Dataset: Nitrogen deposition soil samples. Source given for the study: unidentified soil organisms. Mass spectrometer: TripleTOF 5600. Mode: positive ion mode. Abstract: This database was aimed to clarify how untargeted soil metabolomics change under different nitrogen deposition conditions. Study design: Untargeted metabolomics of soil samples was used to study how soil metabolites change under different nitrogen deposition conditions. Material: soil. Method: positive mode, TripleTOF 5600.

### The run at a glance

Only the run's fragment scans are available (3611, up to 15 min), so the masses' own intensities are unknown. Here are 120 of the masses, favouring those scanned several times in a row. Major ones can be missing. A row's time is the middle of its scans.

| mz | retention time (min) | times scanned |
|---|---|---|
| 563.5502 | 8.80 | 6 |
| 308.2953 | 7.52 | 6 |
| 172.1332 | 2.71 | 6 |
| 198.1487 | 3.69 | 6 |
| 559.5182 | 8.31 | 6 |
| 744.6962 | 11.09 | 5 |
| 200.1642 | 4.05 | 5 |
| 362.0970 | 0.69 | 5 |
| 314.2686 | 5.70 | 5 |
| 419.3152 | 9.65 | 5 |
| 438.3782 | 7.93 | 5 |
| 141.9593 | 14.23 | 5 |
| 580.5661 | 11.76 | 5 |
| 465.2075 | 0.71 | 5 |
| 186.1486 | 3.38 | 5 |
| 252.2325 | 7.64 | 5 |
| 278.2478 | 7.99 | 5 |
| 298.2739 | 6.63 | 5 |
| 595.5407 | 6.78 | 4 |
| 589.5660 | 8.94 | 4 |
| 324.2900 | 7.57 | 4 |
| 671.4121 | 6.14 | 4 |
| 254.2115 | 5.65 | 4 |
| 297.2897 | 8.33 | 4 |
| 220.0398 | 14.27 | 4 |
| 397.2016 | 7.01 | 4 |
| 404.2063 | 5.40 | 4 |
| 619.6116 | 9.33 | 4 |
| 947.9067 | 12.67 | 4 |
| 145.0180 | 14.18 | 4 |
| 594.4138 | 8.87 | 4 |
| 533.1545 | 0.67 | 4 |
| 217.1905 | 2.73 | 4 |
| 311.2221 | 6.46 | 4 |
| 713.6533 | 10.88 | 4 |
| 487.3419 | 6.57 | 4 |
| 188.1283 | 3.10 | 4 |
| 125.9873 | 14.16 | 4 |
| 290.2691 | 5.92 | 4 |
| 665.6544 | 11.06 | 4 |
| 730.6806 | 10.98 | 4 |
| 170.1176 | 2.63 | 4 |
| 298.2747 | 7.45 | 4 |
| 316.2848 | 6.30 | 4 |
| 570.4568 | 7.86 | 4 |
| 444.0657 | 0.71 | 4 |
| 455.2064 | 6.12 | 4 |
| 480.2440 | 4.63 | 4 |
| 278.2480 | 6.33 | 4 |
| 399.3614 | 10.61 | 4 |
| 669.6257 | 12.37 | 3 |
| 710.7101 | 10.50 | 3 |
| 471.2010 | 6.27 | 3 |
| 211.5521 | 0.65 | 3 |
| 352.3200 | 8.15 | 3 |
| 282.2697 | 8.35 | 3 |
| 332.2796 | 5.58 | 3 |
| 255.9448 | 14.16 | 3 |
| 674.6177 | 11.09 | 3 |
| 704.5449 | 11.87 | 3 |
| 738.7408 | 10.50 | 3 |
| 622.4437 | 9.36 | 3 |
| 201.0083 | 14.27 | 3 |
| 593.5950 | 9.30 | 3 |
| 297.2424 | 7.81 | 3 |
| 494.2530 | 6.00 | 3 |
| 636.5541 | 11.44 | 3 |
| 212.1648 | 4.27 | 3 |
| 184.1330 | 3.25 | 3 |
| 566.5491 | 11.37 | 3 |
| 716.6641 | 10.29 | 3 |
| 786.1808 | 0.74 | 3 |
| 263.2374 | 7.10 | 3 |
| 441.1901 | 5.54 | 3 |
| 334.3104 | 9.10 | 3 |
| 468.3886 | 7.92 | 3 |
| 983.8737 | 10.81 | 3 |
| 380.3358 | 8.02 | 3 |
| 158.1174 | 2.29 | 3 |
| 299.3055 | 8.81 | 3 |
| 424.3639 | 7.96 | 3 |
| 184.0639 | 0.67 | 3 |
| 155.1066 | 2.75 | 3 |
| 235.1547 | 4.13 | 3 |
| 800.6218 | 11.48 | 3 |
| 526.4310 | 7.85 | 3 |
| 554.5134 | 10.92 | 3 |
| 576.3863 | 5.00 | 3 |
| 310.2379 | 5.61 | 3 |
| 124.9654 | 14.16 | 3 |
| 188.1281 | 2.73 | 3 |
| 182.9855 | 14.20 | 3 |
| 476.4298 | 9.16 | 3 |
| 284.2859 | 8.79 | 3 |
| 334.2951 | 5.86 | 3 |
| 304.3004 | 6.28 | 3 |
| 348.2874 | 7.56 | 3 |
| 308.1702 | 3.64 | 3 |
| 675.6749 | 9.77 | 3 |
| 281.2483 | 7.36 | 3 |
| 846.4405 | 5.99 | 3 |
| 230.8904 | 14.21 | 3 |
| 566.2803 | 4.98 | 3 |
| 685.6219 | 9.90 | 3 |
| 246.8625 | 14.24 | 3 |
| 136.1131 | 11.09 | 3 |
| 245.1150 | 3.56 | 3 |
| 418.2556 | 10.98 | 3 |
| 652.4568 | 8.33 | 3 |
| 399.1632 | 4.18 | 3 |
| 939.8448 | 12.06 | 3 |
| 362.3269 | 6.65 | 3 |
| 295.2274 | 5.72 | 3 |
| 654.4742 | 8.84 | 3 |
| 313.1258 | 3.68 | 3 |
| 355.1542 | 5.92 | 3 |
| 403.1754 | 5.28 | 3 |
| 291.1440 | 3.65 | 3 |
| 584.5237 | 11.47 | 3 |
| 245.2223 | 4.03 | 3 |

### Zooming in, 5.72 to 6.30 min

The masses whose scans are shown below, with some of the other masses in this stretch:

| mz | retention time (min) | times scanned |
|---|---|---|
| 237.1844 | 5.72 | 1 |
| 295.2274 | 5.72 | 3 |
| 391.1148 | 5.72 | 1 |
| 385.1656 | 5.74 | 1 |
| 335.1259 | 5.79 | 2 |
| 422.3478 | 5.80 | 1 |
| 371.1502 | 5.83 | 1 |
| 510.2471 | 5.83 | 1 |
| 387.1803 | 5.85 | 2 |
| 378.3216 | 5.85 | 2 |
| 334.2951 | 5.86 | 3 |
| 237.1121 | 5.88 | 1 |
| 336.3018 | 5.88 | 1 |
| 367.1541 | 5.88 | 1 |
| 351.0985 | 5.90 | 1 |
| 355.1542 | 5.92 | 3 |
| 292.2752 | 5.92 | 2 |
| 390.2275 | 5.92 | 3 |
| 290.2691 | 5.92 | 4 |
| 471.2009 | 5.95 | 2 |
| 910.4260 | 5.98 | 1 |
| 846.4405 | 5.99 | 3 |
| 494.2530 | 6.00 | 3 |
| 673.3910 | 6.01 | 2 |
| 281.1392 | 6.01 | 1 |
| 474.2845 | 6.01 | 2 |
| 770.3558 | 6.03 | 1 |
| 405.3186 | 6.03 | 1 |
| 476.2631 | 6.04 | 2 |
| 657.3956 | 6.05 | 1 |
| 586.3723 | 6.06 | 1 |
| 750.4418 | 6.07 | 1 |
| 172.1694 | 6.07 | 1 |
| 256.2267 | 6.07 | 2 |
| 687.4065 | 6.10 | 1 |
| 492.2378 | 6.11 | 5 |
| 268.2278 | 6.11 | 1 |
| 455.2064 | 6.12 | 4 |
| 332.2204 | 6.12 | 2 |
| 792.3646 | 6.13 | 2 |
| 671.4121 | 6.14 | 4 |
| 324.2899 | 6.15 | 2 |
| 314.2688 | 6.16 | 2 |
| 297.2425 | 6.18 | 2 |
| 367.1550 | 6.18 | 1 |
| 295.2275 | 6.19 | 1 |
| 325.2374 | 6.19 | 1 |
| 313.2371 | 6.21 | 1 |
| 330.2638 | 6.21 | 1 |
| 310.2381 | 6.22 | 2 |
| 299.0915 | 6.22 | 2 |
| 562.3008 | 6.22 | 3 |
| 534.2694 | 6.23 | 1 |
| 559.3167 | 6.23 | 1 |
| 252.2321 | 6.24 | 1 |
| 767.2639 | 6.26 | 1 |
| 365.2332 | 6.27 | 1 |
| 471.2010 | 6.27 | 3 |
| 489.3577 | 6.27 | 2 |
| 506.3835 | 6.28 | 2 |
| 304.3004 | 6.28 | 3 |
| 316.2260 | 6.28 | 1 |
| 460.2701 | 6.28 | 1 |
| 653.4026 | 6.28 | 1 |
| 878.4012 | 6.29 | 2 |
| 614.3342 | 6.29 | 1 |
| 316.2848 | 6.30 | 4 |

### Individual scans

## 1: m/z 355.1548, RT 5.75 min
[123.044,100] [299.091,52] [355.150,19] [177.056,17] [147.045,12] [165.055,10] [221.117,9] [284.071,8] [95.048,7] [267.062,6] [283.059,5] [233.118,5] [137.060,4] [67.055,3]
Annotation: C21H23O5+; most likely C21H22O5 as [M+H]+. No structure assigned.
Peak assignments: 299.091: C17H15O5+ loss of C4H8; 283.059: C16H11O5+ loss of C5H12; 233.118: C14H17O3+; 221.117: C13H17O3+; 177.056: C10H9O3+; 165.055: C9H9O3+; 147.045: C9H7O2+; 123.044: C7H7O2+; 95.048: C6H7O+
Possible structures for C21H22O5 [M+H]+ (probability): Dehydroglyasperin C, COc1c2c(cc(O)c1CC=C(C)C)OCC(c1ccc(O)cc1O)=C2 9%; Edudiol, COc1c(CC=C(C)C)c(O)cc2c1C1Oc3cc(O)ccc3C1CO2 8%; COc1c2c(cc3c1C1Oc4cc(O)ccc4C1CO3)OC(C)(C)CC2 (in silico) 4%; not listed 79%

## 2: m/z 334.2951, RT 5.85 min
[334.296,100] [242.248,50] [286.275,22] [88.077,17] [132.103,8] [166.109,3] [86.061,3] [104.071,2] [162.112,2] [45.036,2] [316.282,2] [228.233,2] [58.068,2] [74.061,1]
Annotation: C18H40NO4+; most likely C18H39NO4 as [M+H]+. No structure assigned. Class: Organonitrogen compounds.
Peak assignments: 334.296: precursor; 286.275: C17H36NO2+ loss of CH4O2; 242.248: C15H32NO+ loss of C3H8O3; 166.109: C6H16NO4+; 162.112: C7H16NO3+; 132.103: C6H14NO2+; 104.071: C4H10NO2+; 88.077: C4H10NO+; 86.061: C4H8NO+
Possible structures for C18H39NO4 [M+H]+ (probability): CCCCCCCCCCCC[N+]([O-])(CCO)CCOCCO (in silico) 12%; 3-[2,3-dihydroxypropyl(dodecyl)amino]propane-1,2-diol, CCCCCCCCCCCCN(CC(O)CO)CC(O)CO 11%; not listed 77%

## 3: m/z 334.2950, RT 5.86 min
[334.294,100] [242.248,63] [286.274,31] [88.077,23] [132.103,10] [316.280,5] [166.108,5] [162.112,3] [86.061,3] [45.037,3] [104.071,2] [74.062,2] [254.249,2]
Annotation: C18H40NO4+; most likely C18H39NO4 as [M+H]+. No structure assigned. Class: Organonitrogen compounds.
Peak assignments: 334.294: precursor; 286.274: C17H36NO2+ loss of CH4O2; 242.248: C15H32NO+ loss of C3H8O3; 166.108: C6H16NO4+; 162.112: C7H16NO3+; 132.103: C6H14NO2+; 88.077: C4H10NO+; 86.061: C4H8NO+
Possible structures for C18H39NO4 [M+H]+ (probability): CCCCCCCCCCCC[N+]([O-])(CCO)CCOCCO (in silico) 12%; 3-[2,3-dihydroxypropyl(dodecyl)amino]propane-1,2-diol, CCCCCCCCCCCCN(CC(O)CO)CC(O)CO 11%; not listed 77%

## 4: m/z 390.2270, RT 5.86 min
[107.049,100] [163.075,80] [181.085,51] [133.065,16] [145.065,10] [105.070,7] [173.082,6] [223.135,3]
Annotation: C22H32NO5+; most likely C22H28O5 as [M+NH4]+. No structure assigned. Class: Benzene and substituted derivatives.
Peak assignments: 181.085: C10H13O3+; 173.082: C8H13O4+; 163.075: C10H11O2+; 145.065: C10H9O+; 133.065: C9H9O+; 107.049: C7H7O+; 105.070: C8H9+
Possible structures for C22H28O5 [M+NH4]+ (probability): CC(C)OCC(O)COc1ccc(Cc2ccc(OCC3CO3)cc2)cc1 (in silico) 16%; not listed 84%

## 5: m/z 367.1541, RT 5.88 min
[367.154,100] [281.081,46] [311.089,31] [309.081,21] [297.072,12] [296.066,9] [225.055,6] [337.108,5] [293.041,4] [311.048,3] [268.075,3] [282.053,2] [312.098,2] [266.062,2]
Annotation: C22H23O5+; most likely C22H22O5 as [M+H]+. No structure assigned.
Peak assignments: 367.154: precursor; 337.108: C20H17O5+ loss of C2H6; 311.089: C18H15O5+ loss of C4H8; 281.081: C17H13O4+ loss of C5H10O; 225.055: C14H9O3+

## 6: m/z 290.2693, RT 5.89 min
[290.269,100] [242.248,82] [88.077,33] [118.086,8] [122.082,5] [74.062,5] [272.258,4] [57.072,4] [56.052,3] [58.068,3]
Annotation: C16H36NO3+; most likely C16H35NO3 as [M+H]+. No structure assigned. Class: Organonitrogen compounds.
Peak assignments: 290.269: precursor; 272.258: C16H34NO2+ loss of H2O; 242.248: C15H32NO+ loss of CH4O2; 122.082: C4H12NO3+; 118.086: C5H12NO2+; 88.077: C4H10NO+; 74.062: C3H8NO+
Possible structures for C16H35NO3 [M+H]+ (probability): N,N-bis(2-hydroxyethyl)dodecan-1-amine oxide, CCCCCCCCCCCC[N+]([O-])(CCO)CCO 49%; not listed 51%

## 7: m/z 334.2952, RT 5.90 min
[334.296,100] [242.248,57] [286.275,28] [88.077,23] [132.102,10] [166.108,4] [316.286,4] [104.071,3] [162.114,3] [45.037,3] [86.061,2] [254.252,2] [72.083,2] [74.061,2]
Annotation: C18H40NO4+; most likely C18H39NO4 as [M+H]+. No structure assigned. Class: Organonitrogen compounds.
Peak assignments: 334.296: precursor; 316.286: C18H38NO3+ loss of H2O; 286.275: C17H36NO2+ loss of CH4O2; 242.248: C15H32NO+ loss of C3H8O3; 166.108: C6H16NO4+; 162.114: C7H16NO3+; 132.102: C6H14NO2+; 104.071: C4H10NO2+; 88.077: C4H10NO+; 86.061: C4H8NO+
Possible structures for C18H39NO4 [M+H]+ (probability): CCCCCCCCCCCC[N+]([O-])(CCO)CCOCCO (in silico) 12%; 3-[2,3-dihydroxypropyl(dodecyl)amino]propane-1,2-diol, CCCCCCCCCCCCN(CC(O)CO)CC(O)CO 11%; not listed 77%

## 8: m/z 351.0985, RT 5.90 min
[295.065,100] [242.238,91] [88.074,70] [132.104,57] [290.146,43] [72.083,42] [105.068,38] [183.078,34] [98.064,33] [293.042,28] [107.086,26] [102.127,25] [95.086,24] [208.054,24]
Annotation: By mass alone: 107.086 C8H11+, 102.127 C6H16N+, 95.086 C7H11+, 88.074 C4H10NO+. Formula: undetermined. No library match.

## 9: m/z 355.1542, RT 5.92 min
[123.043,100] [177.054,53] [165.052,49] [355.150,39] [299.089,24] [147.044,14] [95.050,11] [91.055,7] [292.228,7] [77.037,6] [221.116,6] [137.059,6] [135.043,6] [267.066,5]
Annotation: C21H23O5+; most likely C21H22O5 as [M+H]+. No structure assigned.
Peak assignments: 299.089: C17H15O5+ loss of C4H8; 267.066: C16H11O4+ loss of C5H12O; 221.116: C13H17O3+; 177.054: C10H9O3+; 147.044: C9H7O2+; 137.059: C8H9O2+; 135.043: C8H7O2+; 123.043: C7H7O2+; 95.050: C6H7O+; 91.055: C7H7+
Possible structures for C21H22O5 [M+H]+ (probability): Dehydroglyasperin C, COc1c2c(cc(O)c1CC=C(C)C)OCC(c1ccc(O)cc1O)=C2 9%; Edudiol, COc1c(CC=C(C)C)c(O)cc2c1C1Oc3cc(O)ccc3C1CO2 8%; COc1c2c(cc3c1C1Oc4cc(O)ccc4C1CO3)OC(C)(C)CC2 (in silico) 4%; not listed 79%

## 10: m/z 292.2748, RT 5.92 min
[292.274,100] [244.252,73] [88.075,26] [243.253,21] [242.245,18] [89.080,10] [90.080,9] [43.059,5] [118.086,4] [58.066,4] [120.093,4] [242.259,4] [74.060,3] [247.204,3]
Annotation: Tentative composition C16H36NO3+. What was isolated is the M+2 isotope of that ion.

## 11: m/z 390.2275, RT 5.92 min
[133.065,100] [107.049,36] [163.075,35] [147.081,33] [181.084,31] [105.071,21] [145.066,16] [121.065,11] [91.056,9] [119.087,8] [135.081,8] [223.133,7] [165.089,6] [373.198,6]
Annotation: Ion formula C22H32NO5+; adduct and structure open.
Peak assignments: 373.198: C22H29O5+ loss of NH3; 223.133: C13H19O3+; 163.075: C10H11O2+; 147.081: C10H11O+; 145.066: C10H9O+; 135.081: C9H11O+; 133.065: C9H9O+; 121.065: C8H9O+; 119.087: C9H11+; 107.049: C7H7O+; 105.071: C8H9+; 91.056: C7H7+

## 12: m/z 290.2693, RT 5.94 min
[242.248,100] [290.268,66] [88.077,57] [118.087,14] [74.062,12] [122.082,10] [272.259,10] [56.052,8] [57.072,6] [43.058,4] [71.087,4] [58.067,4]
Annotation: Tentative composition C16H36NO3+.
Peak assignments: 290.268: precursor; 272.259: C16H34NO2+ loss of H2O; 242.248: C15H32NO+ loss of CH4O2; 122.082: C4H12NO3+; 118.087: C5H12NO2+; 88.077: C4H10NO+; 74.062: C3H8NO+
Possible structures for C16H36NO3 [M]+ (probability): dodecyl-hydroxy-bis(2-hydroxyethyl)azanium, CCCCCCCCCCCC[N+](O)(CCO)CCO 43%; not listed 57%

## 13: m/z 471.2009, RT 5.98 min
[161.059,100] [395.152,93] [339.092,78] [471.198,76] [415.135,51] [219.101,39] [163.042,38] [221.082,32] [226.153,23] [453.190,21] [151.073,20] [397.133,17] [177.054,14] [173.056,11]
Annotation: Tentative composition C26H31O8+. This spectrum alone may not be enough to confirm it.
Peak assignments: 471.198: precursor; 453.190: C26H29O7+ loss of H2O; 397.133: C22H21O7+ loss of C4H10O; 395.152: C23H23O6+ loss of C3H8O2; 221.082: C12H13O4+; 219.101: C13H15O3+; 177.054: C10H9O3+; 161.059: C10H9O2+

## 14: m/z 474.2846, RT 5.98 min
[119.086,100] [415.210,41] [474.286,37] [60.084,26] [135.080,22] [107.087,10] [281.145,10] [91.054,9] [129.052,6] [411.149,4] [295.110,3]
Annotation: Tentative composition C27H40NO6+. This ion alone may not settle the call.
Peak assignments: 474.286: precursor; 415.210: C24H31O6+ loss of C3H9N; 135.080: C9H11O+; 119.086: C9H11+; 107.087: C8H11+; 91.054: C7H7+

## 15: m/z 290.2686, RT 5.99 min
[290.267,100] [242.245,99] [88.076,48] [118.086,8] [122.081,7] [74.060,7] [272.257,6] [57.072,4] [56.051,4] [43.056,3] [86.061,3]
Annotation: Tentative composition C16H36NO3+.

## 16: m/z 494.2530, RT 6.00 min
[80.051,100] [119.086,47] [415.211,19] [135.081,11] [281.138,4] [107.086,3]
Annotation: By mass alone: 119.086 C9H11+, 80.051 C5H6N+. Formula candidates: C29H36NO6+ 0.31. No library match.

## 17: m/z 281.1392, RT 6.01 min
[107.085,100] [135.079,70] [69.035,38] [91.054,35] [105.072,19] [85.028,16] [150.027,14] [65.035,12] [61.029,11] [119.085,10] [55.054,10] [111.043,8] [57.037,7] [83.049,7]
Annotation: Ion formula C15H21O5+; adduct and structure open.
Peak assignments: 135.079: C9H11O+; 119.085: C9H11+; 111.043: C6H7O2+; 107.085: C8H11+; 91.054: C7H7+; 85.028: C4H5O2+; 83.049: C5H7O+; 69.035: C4H5O+; 61.029: C2H5O2+; 55.054: C4H7+
Possible structures for C15H22O6 [M+H-H2O]+ (probability): Cc1ccc(C2OC(CO)C(O)C(C(O)CO)O2)cc1C 18%; Cc1ccc(C2OCC(O)C(C(O)C(O)CO)O2)cc1C 8%; not listed 74%

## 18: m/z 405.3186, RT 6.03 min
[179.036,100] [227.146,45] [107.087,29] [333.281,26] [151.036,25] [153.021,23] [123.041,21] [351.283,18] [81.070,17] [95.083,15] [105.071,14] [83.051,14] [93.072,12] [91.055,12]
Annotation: By mass alone: 105.071 C8H9+, 93.072 C7H9+, 91.055 C7H7+. Formula: undetermined. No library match.

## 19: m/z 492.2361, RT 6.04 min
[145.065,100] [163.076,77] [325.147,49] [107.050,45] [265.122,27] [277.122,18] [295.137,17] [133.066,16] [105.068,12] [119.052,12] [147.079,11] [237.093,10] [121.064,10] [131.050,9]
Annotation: Ion formula C29H34NO6+; adduct and structure open.
Peak assignments: 277.122: C19H17O2+; 265.122: C18H17O2+; 237.093: C16H13O2+; 163.076: C10H11O2+; 147.079: C10H11O+; 145.065: C10H9O+; 133.066: C9H9O+; 131.050: C9H7O+; 121.064: C8H9O+; 107.050: C7H7O+

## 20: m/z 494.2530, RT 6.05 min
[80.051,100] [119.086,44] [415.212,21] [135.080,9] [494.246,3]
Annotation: Formula candidates: C29H36NO6+ 0.55. If C29H36NO6+: fragments: 415.212 C24H31O6+, 135.080 C9H11O+, 119.086 C9H11+, 80.051 C5H6N+. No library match.

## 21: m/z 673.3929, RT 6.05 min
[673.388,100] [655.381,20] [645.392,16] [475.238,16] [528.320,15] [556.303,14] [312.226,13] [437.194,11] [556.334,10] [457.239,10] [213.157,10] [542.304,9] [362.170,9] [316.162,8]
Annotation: Neutral losses: H2O to 655.381. Formula candidates: C37H54N4NaO6+ 0.12. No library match.

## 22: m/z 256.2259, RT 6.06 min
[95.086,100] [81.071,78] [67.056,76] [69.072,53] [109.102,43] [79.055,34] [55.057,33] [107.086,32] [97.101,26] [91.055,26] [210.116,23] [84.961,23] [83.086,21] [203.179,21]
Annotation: Ion formula C15H30NO2+; adduct and structure open.
Peak assignments: 203.179: C15H23+ loss of 2 H2O + NH3; 109.102: C8H13+; 107.086: C8H11+; 97.101: C7H13+; 95.086: C7H11+; 91.055: C7H7+; 83.086: C6H11+; 81.071: C6H9+; 79.055: C6H7+; 69.072: C5H9+; 67.056: C5H7+

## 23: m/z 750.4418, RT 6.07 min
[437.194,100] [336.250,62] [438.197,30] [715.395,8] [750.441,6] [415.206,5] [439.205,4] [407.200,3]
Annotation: Formula candidates: C40H64NO12+ 0.16. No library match.

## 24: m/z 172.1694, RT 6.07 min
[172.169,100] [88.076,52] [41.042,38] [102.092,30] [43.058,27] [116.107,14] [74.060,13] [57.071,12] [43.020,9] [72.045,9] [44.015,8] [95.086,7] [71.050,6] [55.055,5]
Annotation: C10H22NO+; most likely C10H21NO as [M+H]+. No structure assigned.
Peak assignments: 172.169: precursor; 116.107: C6H14NO+ loss of C4H8; 102.092: C5H12NO+ loss of C5H10; 95.086: C7H11+; 88.076: C4H10NO+ loss of C6H12; 74.060: C3H8NO+ loss of C7H14; 72.045: C3H6NO+; 71.050: C4H7O+; 57.071: C4H9+; 55.055: C4H7+
Possible structures for C10H21NO [M+H]+ (probability): Decanamide, CCCCCCCCCC(N)=O 49%; not listed 51%

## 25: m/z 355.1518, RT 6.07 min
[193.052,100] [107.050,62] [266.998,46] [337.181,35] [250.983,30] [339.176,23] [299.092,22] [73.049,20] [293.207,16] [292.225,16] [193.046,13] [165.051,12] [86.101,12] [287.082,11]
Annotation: Ion formula C21H23O5+; adduct and structure open. This scan alone may not settle the call. Much of the strong signal is not assigned to this ion.

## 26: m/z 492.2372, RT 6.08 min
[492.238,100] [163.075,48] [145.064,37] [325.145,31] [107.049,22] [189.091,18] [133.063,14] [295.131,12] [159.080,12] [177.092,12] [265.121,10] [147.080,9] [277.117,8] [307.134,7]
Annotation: C29H34NO6+; most likely C29H30O6 as [M+NH4]+. No structure assigned.
Peak assignments: 492.238: precursor; 325.145: C20H21O4+; 307.134: C20H19O3+; 295.131: C19H19O3+; 265.121: C18H17O2+; 189.091: C12H13O2+; 177.092: C11H13O2+; 163.075: C10H11O2+; 159.080: C11H11O+; 147.080: C10H11O+; 145.064: C10H9O+; 107.049: C7H7O+
Possible structures for C29H30O6 [M+NH4]+ (probability): CC(c1ccc(OCC2CO2)cc1)(c1ccc(OCC2CO2)cc1)c1ccc(OCC2CO2)cc1 12%; c1cc(OCC2CO2)ccc1Cc1ccc(OCC2CO2)c(Cc2ccc(OCC3CO3)cc2)c1 5%; not listed 83%

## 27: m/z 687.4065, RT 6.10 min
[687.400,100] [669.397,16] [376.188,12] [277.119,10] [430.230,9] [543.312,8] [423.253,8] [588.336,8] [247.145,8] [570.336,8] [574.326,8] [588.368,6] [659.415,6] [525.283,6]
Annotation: Neutral losses: H2O to 669.397, CO to 659.415. Formula candidates: C34H59N2O12+ 0.12. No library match.

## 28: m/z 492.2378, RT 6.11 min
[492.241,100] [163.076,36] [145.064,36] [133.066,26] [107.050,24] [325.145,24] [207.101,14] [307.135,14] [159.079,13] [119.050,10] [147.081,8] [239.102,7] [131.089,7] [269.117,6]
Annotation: C29H34NO6+; most likely C29H30O6 as [M+NH4]+. No structure assigned.
Peak assignments: 492.241: precursor; 325.145: C20H21O4+; 307.135: C20H19O3+; 269.117: C17H17O3+; 207.101: C12H15O3+; 163.076: C10H11O2+; 147.081: C10H11O+; 145.064: C10H9O+; 133.066: C9H9O+; 119.050: C8H7O+; 107.050: C7H7O+
Possible structures for C29H30O6 [M+NH4]+ (probability): CC(c1ccc(OCC2CO2)cc1)(c1ccc(OCC2CO2)cc1)c1ccc(OCC2CO2)cc1 12%; c1cc(OCC2CO2)ccc1Cc1ccc(OCC2CO2)c(Cc2ccc(OCC3CO3)cc2)c1 5%; not listed 83%

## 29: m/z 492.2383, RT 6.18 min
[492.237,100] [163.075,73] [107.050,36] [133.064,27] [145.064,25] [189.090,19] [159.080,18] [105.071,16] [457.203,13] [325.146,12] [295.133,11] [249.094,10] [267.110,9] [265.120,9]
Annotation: C29H34NO6+; most likely C29H30O6 as [M+NH4]+. No structure assigned.
Peak assignments: 492.237: precursor; 457.203: C29H29O5+ loss of H2O + NH3; 325.146: C20H21O4+; 295.133: C19H19O3+; 249.094: C17H13O2+; 189.090: C12H13O2+; 163.075: C10H11O2+; 159.080: C11H11O+; 145.064: C10H9O+; 133.064: C9H9O+; 107.050: C7H7O+; 105.071: C8H9+
Possible structures for C29H30O6 [M+NH4]+ (probability): c1ccc(OCC2CO2)c(Cc2cccc(Cc3ccccc3OCC3CO3)c2OCC2CO2)c1 9%; CC(c1ccc(OCC2CO2)cc1)(c1ccc(OCC2CO2)cc1)c1ccc(OCC2CO2)cc1 6%; c1cc(OCC2CO2)ccc1Cc1ccc(Cc2ccc(OCC3CO3)cc2)c(OCC2CO2)c1 4%; not listed 81%

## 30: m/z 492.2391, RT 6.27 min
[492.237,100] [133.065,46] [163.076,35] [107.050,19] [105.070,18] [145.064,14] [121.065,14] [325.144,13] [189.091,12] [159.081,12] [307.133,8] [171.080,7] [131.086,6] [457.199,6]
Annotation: C29H34NO6+; most likely C29H30O6 as [M+NH4]+. No structure assigned.
Peak assignments: 492.237: precursor; 457.199: C29H29O5+ loss of H2O + NH3; 325.144: C20H21O4+; 307.133: C20H19O3+; 189.091: C12H13O2+; 171.080: C12H11O+; 163.076: C10H11O2+; 159.081: C11H11O+; 145.064: C10H9O+; 133.065: C9H9O+; 131.086: C10H11+; 121.065: C8H9O+; 107.050: C7H7O+; 105.070: C8H9+
Possible structures for C29H30O6 [M+NH4]+ (probability): c1ccc(OCC2CO2)c(Cc2cccc(Cc3ccccc3OCC3CO3)c2OCC2CO2)c1 9%; CC(c1ccc(OCC2CO2)cc1)(c1ccc(OCC2CO2)cc1)c1ccc(OCC2CO2)cc1 6%; c1cc(OCC2CO2)ccc1Cc1ccc(Cc2ccc(OCC3CO3)cc2)c(OCC2CO2)c1 4%; not listed 81%

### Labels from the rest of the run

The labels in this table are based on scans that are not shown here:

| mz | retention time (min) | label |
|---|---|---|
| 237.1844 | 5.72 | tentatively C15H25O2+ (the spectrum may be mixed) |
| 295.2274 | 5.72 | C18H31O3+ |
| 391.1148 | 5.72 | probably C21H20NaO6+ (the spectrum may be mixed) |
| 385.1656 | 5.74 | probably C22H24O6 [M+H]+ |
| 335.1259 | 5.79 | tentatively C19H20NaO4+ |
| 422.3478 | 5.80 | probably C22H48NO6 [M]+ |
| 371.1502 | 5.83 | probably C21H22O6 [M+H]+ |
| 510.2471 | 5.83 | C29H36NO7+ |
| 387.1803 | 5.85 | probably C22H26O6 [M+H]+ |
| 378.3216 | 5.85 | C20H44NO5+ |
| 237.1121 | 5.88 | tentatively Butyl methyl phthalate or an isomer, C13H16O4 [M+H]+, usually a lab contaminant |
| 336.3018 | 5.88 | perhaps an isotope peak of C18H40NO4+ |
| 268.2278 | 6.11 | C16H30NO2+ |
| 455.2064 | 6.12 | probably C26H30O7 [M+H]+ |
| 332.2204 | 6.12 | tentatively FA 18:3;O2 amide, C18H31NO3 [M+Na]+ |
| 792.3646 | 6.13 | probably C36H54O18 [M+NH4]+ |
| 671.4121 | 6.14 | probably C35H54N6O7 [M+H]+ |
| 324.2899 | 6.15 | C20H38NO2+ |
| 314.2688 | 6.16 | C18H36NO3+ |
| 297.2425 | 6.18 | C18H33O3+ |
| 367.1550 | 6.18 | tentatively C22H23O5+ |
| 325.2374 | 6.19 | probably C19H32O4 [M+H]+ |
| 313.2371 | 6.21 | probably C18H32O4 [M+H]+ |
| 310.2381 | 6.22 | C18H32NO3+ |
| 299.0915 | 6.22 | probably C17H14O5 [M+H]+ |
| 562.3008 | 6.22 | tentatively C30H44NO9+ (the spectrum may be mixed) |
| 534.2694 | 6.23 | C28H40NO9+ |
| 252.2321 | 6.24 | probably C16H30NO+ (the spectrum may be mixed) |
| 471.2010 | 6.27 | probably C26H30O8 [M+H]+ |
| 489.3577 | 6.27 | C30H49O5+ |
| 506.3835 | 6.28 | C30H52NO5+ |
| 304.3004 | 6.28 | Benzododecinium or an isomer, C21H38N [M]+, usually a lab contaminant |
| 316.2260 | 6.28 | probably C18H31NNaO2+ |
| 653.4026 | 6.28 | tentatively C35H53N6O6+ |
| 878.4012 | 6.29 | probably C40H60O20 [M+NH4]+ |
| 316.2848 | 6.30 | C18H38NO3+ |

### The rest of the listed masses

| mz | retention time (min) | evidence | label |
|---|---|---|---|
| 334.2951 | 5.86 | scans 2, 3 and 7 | probably C18H39NO4 [M+H]+ |
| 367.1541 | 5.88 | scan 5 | probably C22H22O5 [M+H]+ |
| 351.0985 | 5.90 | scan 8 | unknown |
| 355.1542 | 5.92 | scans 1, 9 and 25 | probably C21H22O5 [M+H]+ |
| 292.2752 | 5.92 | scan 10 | perhaps an isotope peak of C16H36NO3+ |
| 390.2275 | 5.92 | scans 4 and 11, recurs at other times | probably C22H28O5 [M+NH4]+ (perhaps background, or a peak's tail) |
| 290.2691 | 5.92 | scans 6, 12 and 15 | probably C16H35NO3 [M+H]+ |
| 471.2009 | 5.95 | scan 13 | tentatively C26H31O8+ |
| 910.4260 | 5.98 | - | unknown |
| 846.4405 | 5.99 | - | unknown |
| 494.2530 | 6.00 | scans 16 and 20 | unknown |
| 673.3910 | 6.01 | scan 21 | unknown |
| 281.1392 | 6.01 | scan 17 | C15H21O5+ |
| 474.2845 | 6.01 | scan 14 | tentatively C27H40NO6+ |
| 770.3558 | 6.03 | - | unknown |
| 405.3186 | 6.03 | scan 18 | unknown |
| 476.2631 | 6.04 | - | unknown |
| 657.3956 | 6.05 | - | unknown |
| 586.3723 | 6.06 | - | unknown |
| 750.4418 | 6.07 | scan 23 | unknown |
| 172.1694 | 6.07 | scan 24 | probably C10H21NO [M+H]+ |
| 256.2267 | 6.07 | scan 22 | C15H30NO2+ |
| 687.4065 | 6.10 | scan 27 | unknown |
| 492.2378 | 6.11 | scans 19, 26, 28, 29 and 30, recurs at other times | probably C29H30O6 [M+NH4]+ (perhaps background, or a peak's tail) |
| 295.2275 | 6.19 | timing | probably [M+H-H2O]+ of the molecule that gives 313.2371 (C18H32O4) |
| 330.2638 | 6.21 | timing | probably [M+NH4]+ of the molecule that gives 313.2371 (C18H32O4) |
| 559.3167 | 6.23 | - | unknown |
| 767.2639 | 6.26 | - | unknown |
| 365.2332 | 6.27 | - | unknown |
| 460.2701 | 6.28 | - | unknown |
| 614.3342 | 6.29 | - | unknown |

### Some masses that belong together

- At 6.21 min, 3 masses probably come from one molecule, C18H32O4: 313.2371 [M+H]+, 330.2638 [M+NH4]+ and 295.2275 [M+H-H2O]+.